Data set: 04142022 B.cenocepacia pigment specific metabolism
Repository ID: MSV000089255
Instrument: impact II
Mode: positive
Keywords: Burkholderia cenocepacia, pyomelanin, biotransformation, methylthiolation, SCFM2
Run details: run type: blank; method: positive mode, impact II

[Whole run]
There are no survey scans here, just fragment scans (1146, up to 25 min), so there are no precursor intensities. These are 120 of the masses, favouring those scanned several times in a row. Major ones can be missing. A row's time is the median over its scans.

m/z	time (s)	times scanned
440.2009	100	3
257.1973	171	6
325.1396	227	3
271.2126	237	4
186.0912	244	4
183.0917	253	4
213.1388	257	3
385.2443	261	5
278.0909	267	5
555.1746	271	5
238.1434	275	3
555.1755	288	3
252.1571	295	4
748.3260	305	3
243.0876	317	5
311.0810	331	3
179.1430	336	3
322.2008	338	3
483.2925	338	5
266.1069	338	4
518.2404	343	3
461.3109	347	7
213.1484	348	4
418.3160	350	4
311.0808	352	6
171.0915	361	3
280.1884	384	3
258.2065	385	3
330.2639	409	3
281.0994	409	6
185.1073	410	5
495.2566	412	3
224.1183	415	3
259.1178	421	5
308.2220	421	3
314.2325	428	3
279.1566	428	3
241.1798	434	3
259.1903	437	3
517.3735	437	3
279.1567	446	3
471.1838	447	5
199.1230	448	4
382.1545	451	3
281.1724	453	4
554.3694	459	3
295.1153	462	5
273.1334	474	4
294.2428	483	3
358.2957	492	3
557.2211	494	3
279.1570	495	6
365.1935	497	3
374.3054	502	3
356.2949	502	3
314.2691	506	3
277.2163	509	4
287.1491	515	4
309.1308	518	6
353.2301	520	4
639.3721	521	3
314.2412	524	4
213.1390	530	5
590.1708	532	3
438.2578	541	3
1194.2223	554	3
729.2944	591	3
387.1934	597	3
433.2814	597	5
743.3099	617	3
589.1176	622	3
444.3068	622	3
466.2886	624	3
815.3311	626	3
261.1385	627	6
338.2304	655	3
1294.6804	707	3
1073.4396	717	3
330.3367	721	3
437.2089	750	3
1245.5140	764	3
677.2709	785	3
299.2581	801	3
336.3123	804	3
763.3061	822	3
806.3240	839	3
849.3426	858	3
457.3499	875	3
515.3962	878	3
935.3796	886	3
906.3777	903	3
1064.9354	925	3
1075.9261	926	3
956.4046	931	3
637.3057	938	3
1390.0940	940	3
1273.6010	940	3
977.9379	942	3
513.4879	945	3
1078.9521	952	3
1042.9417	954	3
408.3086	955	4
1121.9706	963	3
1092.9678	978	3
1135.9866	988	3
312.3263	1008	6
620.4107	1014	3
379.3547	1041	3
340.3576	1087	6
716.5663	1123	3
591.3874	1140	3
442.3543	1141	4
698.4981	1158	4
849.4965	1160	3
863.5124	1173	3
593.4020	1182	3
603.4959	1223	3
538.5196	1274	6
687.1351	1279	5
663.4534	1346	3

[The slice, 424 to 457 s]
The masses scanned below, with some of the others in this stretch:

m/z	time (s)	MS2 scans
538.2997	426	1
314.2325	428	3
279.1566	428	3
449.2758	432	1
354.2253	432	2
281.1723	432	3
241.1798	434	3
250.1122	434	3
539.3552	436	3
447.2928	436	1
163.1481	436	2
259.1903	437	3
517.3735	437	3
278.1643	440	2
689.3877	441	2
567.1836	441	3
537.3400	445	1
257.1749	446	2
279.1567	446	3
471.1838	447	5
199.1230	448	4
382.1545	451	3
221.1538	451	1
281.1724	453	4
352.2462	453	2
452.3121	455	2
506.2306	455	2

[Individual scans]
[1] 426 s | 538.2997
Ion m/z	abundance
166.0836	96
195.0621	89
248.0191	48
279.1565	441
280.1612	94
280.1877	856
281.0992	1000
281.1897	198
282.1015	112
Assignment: Formula candidates: C26H45NNaO9+ 0.09.

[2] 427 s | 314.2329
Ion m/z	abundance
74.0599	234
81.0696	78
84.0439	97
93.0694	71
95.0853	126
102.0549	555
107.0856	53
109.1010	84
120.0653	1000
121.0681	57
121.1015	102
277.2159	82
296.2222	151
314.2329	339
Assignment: The ion is C17H32NO4+. Likely class: Carboxylic acids and derivatives.
Assigned peaks:
  m/z 314.2329 precursor
  m/z 296.2222 C17H30NO3+
  m/z 121.1015 C9H13+
  m/z 120.0653 C4H10NO3+
  m/z 109.1010 C8H13+
  m/z 107.0856 C8H11+
  m/z 102.0549 C4H8NO2+
  m/z 95.0853 C7H11+
  m/z 93.0694 C7H9+
  m/z 84.0439 C4H6NO+
  m/z 81.0696 C6H9+
  m/z 74.0599 C3H8NO+

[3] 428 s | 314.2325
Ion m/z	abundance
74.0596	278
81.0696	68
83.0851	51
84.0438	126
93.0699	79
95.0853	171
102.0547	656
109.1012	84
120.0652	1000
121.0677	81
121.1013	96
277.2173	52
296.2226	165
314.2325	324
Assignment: The ion is C17H32NO4+. Likely class: Carboxylic acids and derivatives.
Assigned peaks:
  m/z 314.2325 precursor
  m/z 296.2226 C17H30NO3+
  m/z 121.1013 C9H13+
  m/z 120.0652 C4H10NO3+
  m/z 109.1012 C8H13+
  m/z 102.0547 C4H8NO2+
  m/z 95.0853 C7H11+
  m/z 93.0699 C7H9+
  m/z 84.0438 C4H6NO+
  m/z 83.0851 C6H11+
  m/z 81.0696 C6H9+
  m/z 74.0596 C3H8NO+

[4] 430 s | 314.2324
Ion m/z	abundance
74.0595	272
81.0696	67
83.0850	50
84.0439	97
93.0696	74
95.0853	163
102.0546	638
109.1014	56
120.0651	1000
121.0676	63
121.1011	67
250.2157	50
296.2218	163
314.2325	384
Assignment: The ion is C17H32NO4+. Likely class: Carboxylic acids and derivatives.
Assigned peaks:
  m/z 314.2325 precursor
  m/z 296.2218 C17H30NO3+
  m/z 250.2157 C16H28NO+
  m/z 121.1011 C9H13+
  m/z 120.0651 C4H10NO3+
  m/z 109.1014 C8H13+
  m/z 102.0546 C4H8NO2+
  m/z 95.0853 C7H11+
  m/z 93.0696 C7H9+
  m/z 84.0439 C4H6NO+
  m/z 83.0850 C6H11+
  m/z 81.0696 C6H9+
  m/z 74.0595 C3H8NO+

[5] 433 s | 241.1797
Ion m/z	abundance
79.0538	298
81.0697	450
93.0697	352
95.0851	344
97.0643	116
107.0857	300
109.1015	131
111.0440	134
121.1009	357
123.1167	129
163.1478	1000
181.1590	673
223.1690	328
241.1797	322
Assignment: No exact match. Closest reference: FA 12:1;O ([M+H]+ 215.1642), shifted by +26.0157 (+C2H2). So [M+H]+ of C14H24O3. Treat the relationship as a lead only.
Assigned peaks:
  m/z 241.1797 precursor
  m/z 223.1690 C14H23O2+
  m/z 181.1590 C12H21O+
  m/z 163.1478 C12H19+
  m/z 123.1167 C9H15+
  m/z 121.1009 C9H13+
  m/z 109.1015 C8H13+
  m/z 107.0857 C8H11+
  m/z 97.0643 C6H9O+
  m/z 95.0851 C7H11+
  m/z 93.0697 C7H9+
  m/z 81.0697 C6H9+
  m/z 79.0538 C6H7+

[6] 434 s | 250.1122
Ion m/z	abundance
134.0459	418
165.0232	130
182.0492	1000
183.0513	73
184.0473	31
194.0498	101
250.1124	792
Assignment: Likely formula C11H15N5S ([M+H]+, ion C11H16N5S+). Likely class: Imidazopyrimidines.
Assigned peaks:
  m/z 250.1124 precursor
  m/z 194.0498 C7H8N5S+
  m/z 182.0492 C6H8N5S+
  m/z 165.0232 C6H5N4S+
  m/z 134.0459 C5H4N5+
Candidates for C11H15N5S [M+H]+, with the chance of each:
  N-(3-methylbut-2-enyl)-2-methylsulfanyl-7H-purin-6-amine, CSc1nc(NCC=C(C)C)c2[nH]cnc2n1: 0.34
  not listed: 0.66

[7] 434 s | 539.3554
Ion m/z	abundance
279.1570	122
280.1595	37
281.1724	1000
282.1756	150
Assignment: The ion is C28H52NaO8+.
Assigned peaks:
  m/z 281.1724 C14H26NaO4+
  m/z 279.1570 C14H24NaO4+

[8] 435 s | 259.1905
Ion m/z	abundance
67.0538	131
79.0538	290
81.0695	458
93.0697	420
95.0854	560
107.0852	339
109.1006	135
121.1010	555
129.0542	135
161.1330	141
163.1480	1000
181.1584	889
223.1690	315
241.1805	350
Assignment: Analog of 3-hydroxylauric acid (CCCCCCCCCC(O)CC(=O)O); mass difference +42.0106, +C2H2O. So [M+H]+ of C14H26O4. The link is tentative.
Assigned peaks:
  m/z 223.1690 C14H23O2+
  m/z 181.1584 C12H21O+
  m/z 163.1480 C12H19+
  m/z 129.0542 C6H9O3+
  m/z 121.1010 C9H13+
  m/z 109.1006 C8H13+
  m/z 107.0852 C8H11+
  m/z 95.0854 C7H11+
  m/z 93.0697 C7H9+
  m/z 81.0695 C6H9+
  m/z 79.0538 C6H7+

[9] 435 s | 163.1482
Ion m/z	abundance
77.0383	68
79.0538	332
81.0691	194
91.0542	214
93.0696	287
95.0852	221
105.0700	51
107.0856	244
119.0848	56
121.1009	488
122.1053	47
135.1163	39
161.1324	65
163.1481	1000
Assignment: The ion is C12H19+.
Assigned peaks:
  m/z 163.1481 precursor
  m/z 135.1163 C10H15+
  m/z 121.1009 C9H13+
  m/z 119.0848 C9H11+
  m/z 107.0856 C8H11+
  m/z 105.0700 C8H9+
  m/z 95.0852 C7H11+
  m/z 93.0696 C7H9+
  m/z 91.0542 C7H7+
  m/z 81.0691 C6H9+
  m/z 79.0538 C6H7+
  m/z 77.0383 C6H5+

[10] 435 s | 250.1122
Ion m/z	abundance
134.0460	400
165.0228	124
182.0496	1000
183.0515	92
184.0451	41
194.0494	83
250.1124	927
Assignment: Likely formula C11H15N5S ([M+H]+, ion C11H16N5S+). Likely class: Imidazopyrimidines.
Assigned peaks:
  m/z 250.1124 precursor
  m/z 194.0494 C7H8N5S+
  m/z 182.0496 C6H8N5S+
  m/z 165.0228 C6H5N4S+
  m/z 134.0460 C5H4N5+
Candidates for C11H15N5S [M+H]+, with the chance of each:
  N-(3-methylbut-2-enyl)-2-methylsulfanyl-7H-purin-6-amine, CSc1nc(NCC=C(C)C)c2[nH]cnc2n1: 0.34
  not listed: 0.66

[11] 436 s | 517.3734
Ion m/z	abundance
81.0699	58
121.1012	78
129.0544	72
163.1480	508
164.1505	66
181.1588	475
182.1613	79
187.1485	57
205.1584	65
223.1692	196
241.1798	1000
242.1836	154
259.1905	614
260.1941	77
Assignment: Appears at about the same time as scan 8, and together they fit one molecule, C14H26O4, as [M+H]+ there and [2M+H]+ here. So this ion is probably C28H53O8+.
Assigned peaks:
  m/z 259.1905 C14H27O4+
  m/z 241.1798 C14H25O3+
  m/z 223.1692 C14H23O2+
  m/z 205.1584 C14H21O+
  m/z 187.1485 C14H19+
  m/z 181.1588 C12H21O+
  m/z 163.1480 C12H19+
  m/z 129.0544 C6H9O3+
  m/z 121.1012 C9H13+
  m/z 81.0699 C6H9+

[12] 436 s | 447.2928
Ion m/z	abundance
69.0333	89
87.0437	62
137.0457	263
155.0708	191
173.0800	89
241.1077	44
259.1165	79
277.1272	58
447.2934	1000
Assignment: Fragments with one fitting formula: 137.0457 C5H5N4O+, 87.0437 C4H7O2+, 69.0333 C4H5O+.

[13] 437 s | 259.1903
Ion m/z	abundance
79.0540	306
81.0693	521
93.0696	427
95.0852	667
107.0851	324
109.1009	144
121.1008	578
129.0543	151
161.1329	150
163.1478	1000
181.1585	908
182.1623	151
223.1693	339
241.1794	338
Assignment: The ion is C14H27O4+.
Assigned peaks:
  m/z 241.1794 C14H25O3+
  m/z 223.1693 C14H23O2+
  m/z 181.1585 C12H21O+
  m/z 163.1478 C12H19+
  m/z 161.1329 C12H17+
  m/z 129.0543 C6H9O3+
  m/z 121.1008 C9H13+
  m/z 109.1009 C8H13+
  m/z 107.0851 C8H11+
  m/z 95.0852 C7H11+
  m/z 93.0696 C7H9+
  m/z 81.0693 C6H9+
  m/z 79.0540 C6H7+

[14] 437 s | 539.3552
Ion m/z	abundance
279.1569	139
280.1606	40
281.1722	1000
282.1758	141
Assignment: Elutes with scan 8, and together they fit one molecule, C14H26O4, as [M+H]+ there and [2M+Na]+ here. The ion is then C28H52NaO8+.
Assigned peaks:
  m/z 281.1722 C14H26NaO4+
  m/z 279.1569 C14H24NaO4+

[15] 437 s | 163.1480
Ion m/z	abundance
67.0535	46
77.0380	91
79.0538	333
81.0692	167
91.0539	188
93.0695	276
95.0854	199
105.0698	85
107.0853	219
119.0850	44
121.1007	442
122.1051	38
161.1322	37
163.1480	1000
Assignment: The ion is C12H19+.
Assigned peaks:
  m/z 163.1480 precursor
  m/z 121.1007 C9H13+
  m/z 119.0850 C9H11+
  m/z 107.0853 C8H11+
  m/z 105.0698 C8H9+
  m/z 95.0854 C7H11+
  m/z 93.0695 C7H9+
  m/z 91.0539 C7H7+
  m/z 81.0692 C6H9+
  m/z 79.0538 C6H7+
  m/z 77.0380 C6H5+
  m/z 67.0535 C5H7+

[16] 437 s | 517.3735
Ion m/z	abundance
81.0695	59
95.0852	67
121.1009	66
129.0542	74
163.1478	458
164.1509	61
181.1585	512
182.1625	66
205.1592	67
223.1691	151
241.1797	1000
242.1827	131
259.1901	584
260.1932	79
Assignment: Comes out with scan 8, and together they fit one molecule, C14H26O4, as [M+H]+ there and [2M+H]+ here. That would make the ion C28H53O8+.
Assigned peaks:
  m/z 259.1901 C14H27O4+
  m/z 241.1797 C14H25O3+
  m/z 223.1691 C14H23O2+
  m/z 205.1592 C14H21O+
  m/z 181.1585 C12H21O+
  m/z 163.1478 C12H19+
  m/z 129.0542 C6H9O3+
  m/z 121.1009 C9H13+
  m/z 95.0852 C7H11+
  m/z 81.0695 C6H9+

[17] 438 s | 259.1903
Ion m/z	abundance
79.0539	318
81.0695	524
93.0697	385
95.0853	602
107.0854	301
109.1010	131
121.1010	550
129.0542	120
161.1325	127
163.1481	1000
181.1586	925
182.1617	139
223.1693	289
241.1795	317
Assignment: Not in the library, but it fragments like 3-hydroxylauric acid (CCCCCCCCCC(O)CC(=O)O) offset by +42.0106 = +C2H2O. So [M+H]+ of C14H26O4. Treat the relationship as a lead only.
Assigned peaks:
  m/z 241.1795 C14H25O3+
  m/z 223.1693 C14H23O2+
  m/z 181.1586 C12H21O+
  m/z 163.1481 C12H19+
  m/z 129.0542 C6H9O3+
  m/z 121.1010 C9H13+
  m/z 109.1010 C8H13+
  m/z 107.0854 C8H11+
  m/z 95.0853 C7H11+
  m/z 93.0697 C7H9+
  m/z 81.0695 C6H9+
  m/z 79.0539 C6H7+

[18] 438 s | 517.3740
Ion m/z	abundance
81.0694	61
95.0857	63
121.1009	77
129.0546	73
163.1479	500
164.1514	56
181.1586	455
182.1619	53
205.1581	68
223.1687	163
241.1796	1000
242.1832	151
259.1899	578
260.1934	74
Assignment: Comes out with scan 8, and together they fit one molecule, C14H26O4, as [M+H]+ there and [2M+H]+ here. So this ion is probably C28H53O8+.
Assigned peaks:
  m/z 259.1899 C14H27O4+
  m/z 241.1796 C14H25O3+
  m/z 223.1687 C14H23O2+
  m/z 205.1581 C14H21O+
  m/z 181.1586 C12H21O+
  m/z 163.1479 C12H19+
  m/z 129.0546 C6H9O3+
  m/z 121.1009 C9H13+
  m/z 95.0857 C7H11+
  m/z 81.0694 C6H9+

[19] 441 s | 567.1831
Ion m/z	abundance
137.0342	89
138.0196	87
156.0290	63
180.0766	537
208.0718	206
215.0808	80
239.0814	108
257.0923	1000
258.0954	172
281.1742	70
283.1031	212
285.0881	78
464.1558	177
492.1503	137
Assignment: Tentative composition C26H27N6O9+.
Assigned peaks:
  m/z 492.1503 C24H22N5O7+
  m/z 464.1558 C23H22N5O6+
  m/z 285.0881 C16H9N6+
  m/z 283.1031 C11H15N4O5+
  m/z 257.0923 C14H13N2O3+
  m/z 239.0814 C14H11N2O2+
  m/z 215.0808 C12H11N2O2+
  m/z 208.0718 C9H10N3O3+
  m/z 180.0766 C8H10N3O2+
  m/z 156.0290 C6H6NO4+
  m/z 137.0342 C6H5N2O2+

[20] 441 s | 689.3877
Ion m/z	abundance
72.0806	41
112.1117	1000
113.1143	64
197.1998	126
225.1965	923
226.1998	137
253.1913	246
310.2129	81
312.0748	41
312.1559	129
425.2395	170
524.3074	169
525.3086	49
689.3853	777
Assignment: Likely formula C34H52N6O9 ([M+H]+, ion C34H53N6O9+).
Assigned peaks:
  m/z 689.3853 precursor
  m/z 524.3074 C25H42N5O7+
  m/z 425.2395 C20H33N4O6+
  m/z 310.2129 C16H28N3O3+
  m/z 253.1913 C14H25N2O2+
  m/z 225.1965 C13H25N2O+
  m/z 112.1117 C7H14N+
  m/z 72.0806 C4H10N+

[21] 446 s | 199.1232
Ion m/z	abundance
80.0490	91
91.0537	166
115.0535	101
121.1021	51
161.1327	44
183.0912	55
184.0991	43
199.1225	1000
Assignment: Likely formula C13H14N2 ([M+H]+, ion C13H15N2+).
Assigned peaks:
  m/z 199.1225 precursor
  m/z 184.0991 C12H12N2+•
  m/z 183.0912 C12H11N2+
  m/z 115.0535 C9H7+
  m/z 91.0537 C7H7+
  m/z 80.0490 C5H6N+
Candidates for C13H14N2 [M+H]+, with the chance of each:
  2-benzyl-3,5-dimethylpyrazine, Cc1cnc(Cc2ccccc2)c(C)n1: 0.07
  5-benzyl-2,3-dimethylpyrazine, Cc1ncc(Cc2ccccc2)nc1C: 0.03
  not listed: 0.90

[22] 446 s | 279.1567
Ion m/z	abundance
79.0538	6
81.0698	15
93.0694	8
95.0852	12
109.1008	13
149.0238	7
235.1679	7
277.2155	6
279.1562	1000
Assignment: Likely formula C14H24O4 ([M+Na]+, ion C14H24NaO4+).
Assigned peaks:
  m/z 279.1562 precursor
  m/z 109.1008 C8H13+
  m/z 95.0852 C7H11+
  m/z 93.0694 C7H9+
  m/z 81.0698 C6H9+
  m/z 79.0538 C6H7+

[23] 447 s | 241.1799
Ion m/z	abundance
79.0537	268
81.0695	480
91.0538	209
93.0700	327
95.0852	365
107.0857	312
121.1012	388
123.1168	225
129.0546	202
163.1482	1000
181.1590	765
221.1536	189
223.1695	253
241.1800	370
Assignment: Appears at about the same time as scan 8, and together they fit one molecule, C14H26O4, as [M+H]+ there and [M+H-H2O]+ here. The ion is then C14H25O3+.
Assigned peaks:
  m/z 241.1800 precursor
  m/z 223.1695 C14H23O2+
  m/z 181.1590 C12H21O+
  m/z 163.1482 C12H19+
  m/z 123.1168 C9H15+
  m/z 121.1012 C9H13+
  m/z 107.0857 C8H11+
  m/z 95.0852 C7H11+
  m/z 93.0700 C7H9+
  m/z 91.0538 C7H7+
  m/z 81.0695 C6H9+
  m/z 79.0537 C6H7+

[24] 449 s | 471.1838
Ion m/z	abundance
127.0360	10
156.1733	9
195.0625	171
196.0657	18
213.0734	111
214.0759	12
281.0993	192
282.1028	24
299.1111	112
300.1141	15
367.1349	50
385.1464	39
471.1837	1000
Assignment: [M+Na]+ of C20H32O11, probably CC(O)CC(=O)OC(C)CC(=O)OC(C)CC(=O)OC(C)CC(=O)OC(C)CC(=O)O. Likely class: Carboxylic acids and derivatives.
Assigned peaks:
  m/z 471.1837 precursor
  m/z 385.1464 C16H26NaO9+
  m/z 367.1349 C16H24NaO8+
  m/z 299.1111 C14H19O7+
  m/z 281.0993 C12H18NaO6+
  m/z 213.0734 C8H14NaO5+
  m/z 195.0625 C8H12NaO4+
  m/z 127.0360 C4H8NaO3+
Candidates for C20H32O11 [M+Na]+, with the chance of each:
  CC(O)CC(=O)OC(C)CC(=O)OC(C)CC(=O)OC(C)CC(=O)OC(C)CC(=O)O: 0.78
  not listed: 0.22

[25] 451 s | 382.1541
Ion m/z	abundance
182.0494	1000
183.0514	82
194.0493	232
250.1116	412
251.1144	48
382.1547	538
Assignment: [M+H]+ of C16H23N5O4S, probably CSc1nc(NCC=C(C)C)c2ncn(C3OC(CO)C(O)C3O)c2n1. Likely class: Purine nucleosides.
Assigned peaks:
  m/z 382.1547 precursor
  m/z 250.1116 C11H16N5S+ (piece *n1cnc2c(NCC=C(C)C)nc(SC)nc21)
  m/z 194.0493 C7H8N5S+
  m/z 182.0494 C6H8N5S+
Candidates for C16H23N5O4S [M+H]+, with the chance of each:
  CSc1nc(NCC=C(C)C)c2ncn(C3OC(CO)C(O)C3O)c2n1: 0.74
  not listed: 0.26

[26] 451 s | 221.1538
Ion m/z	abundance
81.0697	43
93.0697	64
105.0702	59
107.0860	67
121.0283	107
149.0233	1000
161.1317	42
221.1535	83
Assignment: Tentative composition C14H21O2+. Much of the strong signal is not assigned to this ion.

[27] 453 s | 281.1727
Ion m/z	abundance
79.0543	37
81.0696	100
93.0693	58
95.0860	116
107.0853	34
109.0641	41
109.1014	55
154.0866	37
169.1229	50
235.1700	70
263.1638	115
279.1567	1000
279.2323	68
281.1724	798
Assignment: Likely formula C14H26O4 ([M+Na]+, ion C14H26NaO4+).

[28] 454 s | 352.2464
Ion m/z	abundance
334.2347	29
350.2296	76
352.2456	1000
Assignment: The ion is C18H35NNaO4+.

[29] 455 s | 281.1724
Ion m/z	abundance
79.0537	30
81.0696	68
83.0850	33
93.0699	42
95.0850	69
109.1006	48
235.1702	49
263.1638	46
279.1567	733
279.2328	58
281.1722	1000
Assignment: Likely formula C14H26O4 ([M+Na]+, ion C14H26NaO4+).

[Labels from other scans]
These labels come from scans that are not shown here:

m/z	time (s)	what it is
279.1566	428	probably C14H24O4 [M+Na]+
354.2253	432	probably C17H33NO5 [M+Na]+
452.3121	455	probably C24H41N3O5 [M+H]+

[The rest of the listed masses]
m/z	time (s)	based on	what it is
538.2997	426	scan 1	unknown
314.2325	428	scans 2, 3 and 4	C17H32NO4+
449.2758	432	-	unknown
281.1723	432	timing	probably [M+Na]+ of the molecule that gives 259.1903 (C14H26O4)
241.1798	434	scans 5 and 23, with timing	probably [M+H-H2O]+ of the molecule that gives 259.1903 (C14H26O4)
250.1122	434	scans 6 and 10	probably C11H15N5S [M+H]+
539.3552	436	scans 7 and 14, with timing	probably [2M+Na]+ of the molecule that gives 259.1903 (C14H26O4)
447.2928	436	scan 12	unknown
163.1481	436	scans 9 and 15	C12H19+
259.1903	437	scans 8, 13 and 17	probably C14H26O4 [M+H]+
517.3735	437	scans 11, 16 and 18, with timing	probably [2M+H]+ of the molecule that gives 259.1903 (C14H26O4)
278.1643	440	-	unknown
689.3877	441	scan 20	probably C34H52N6O9 [M+H]+
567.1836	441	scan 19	tentatively C26H27N6O9+
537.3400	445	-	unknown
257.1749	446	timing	probably [M+H]+ of the molecule that gives 279.1567 (C14H24O4)
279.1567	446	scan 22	probably C14H24O4 [M+Na]+
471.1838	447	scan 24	likely CC(O)CC(=O)OC(C)CC(=O)OC(C)CC(=O)OC(C)CC(=O)OC(C)CC(=O)O, C20H32O11 [M+Na]+
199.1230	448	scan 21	probably C13H14N2 [M+H]+
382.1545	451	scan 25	likely CSc1nc(NCC=C(C)C)c2ncn(C3OC(CO)C(O)C3O)c2n1, C16H23N5O4S [M+H]+
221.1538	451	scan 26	tentatively C14H21O2+ (the spectrum may be mixed)
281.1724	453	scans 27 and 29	probably C14H26O4 [M+Na]+
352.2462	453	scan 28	probably C18H35NNaO4+
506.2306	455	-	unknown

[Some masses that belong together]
- At 437 s, 5 masses probably come from one molecule, C14H26O4: 259.1903 [M+H]+, 281.1723 [M+Na]+, 241.1798 [M+H-H2O]+, 517.3735 [2M+H]+ and 539.3552 [2M+Na]+.
- At 446 s, 2 masses probably come from one molecule, C14H24O4: 279.1567 [M+Na]+ and 257.1749 [M+H]+.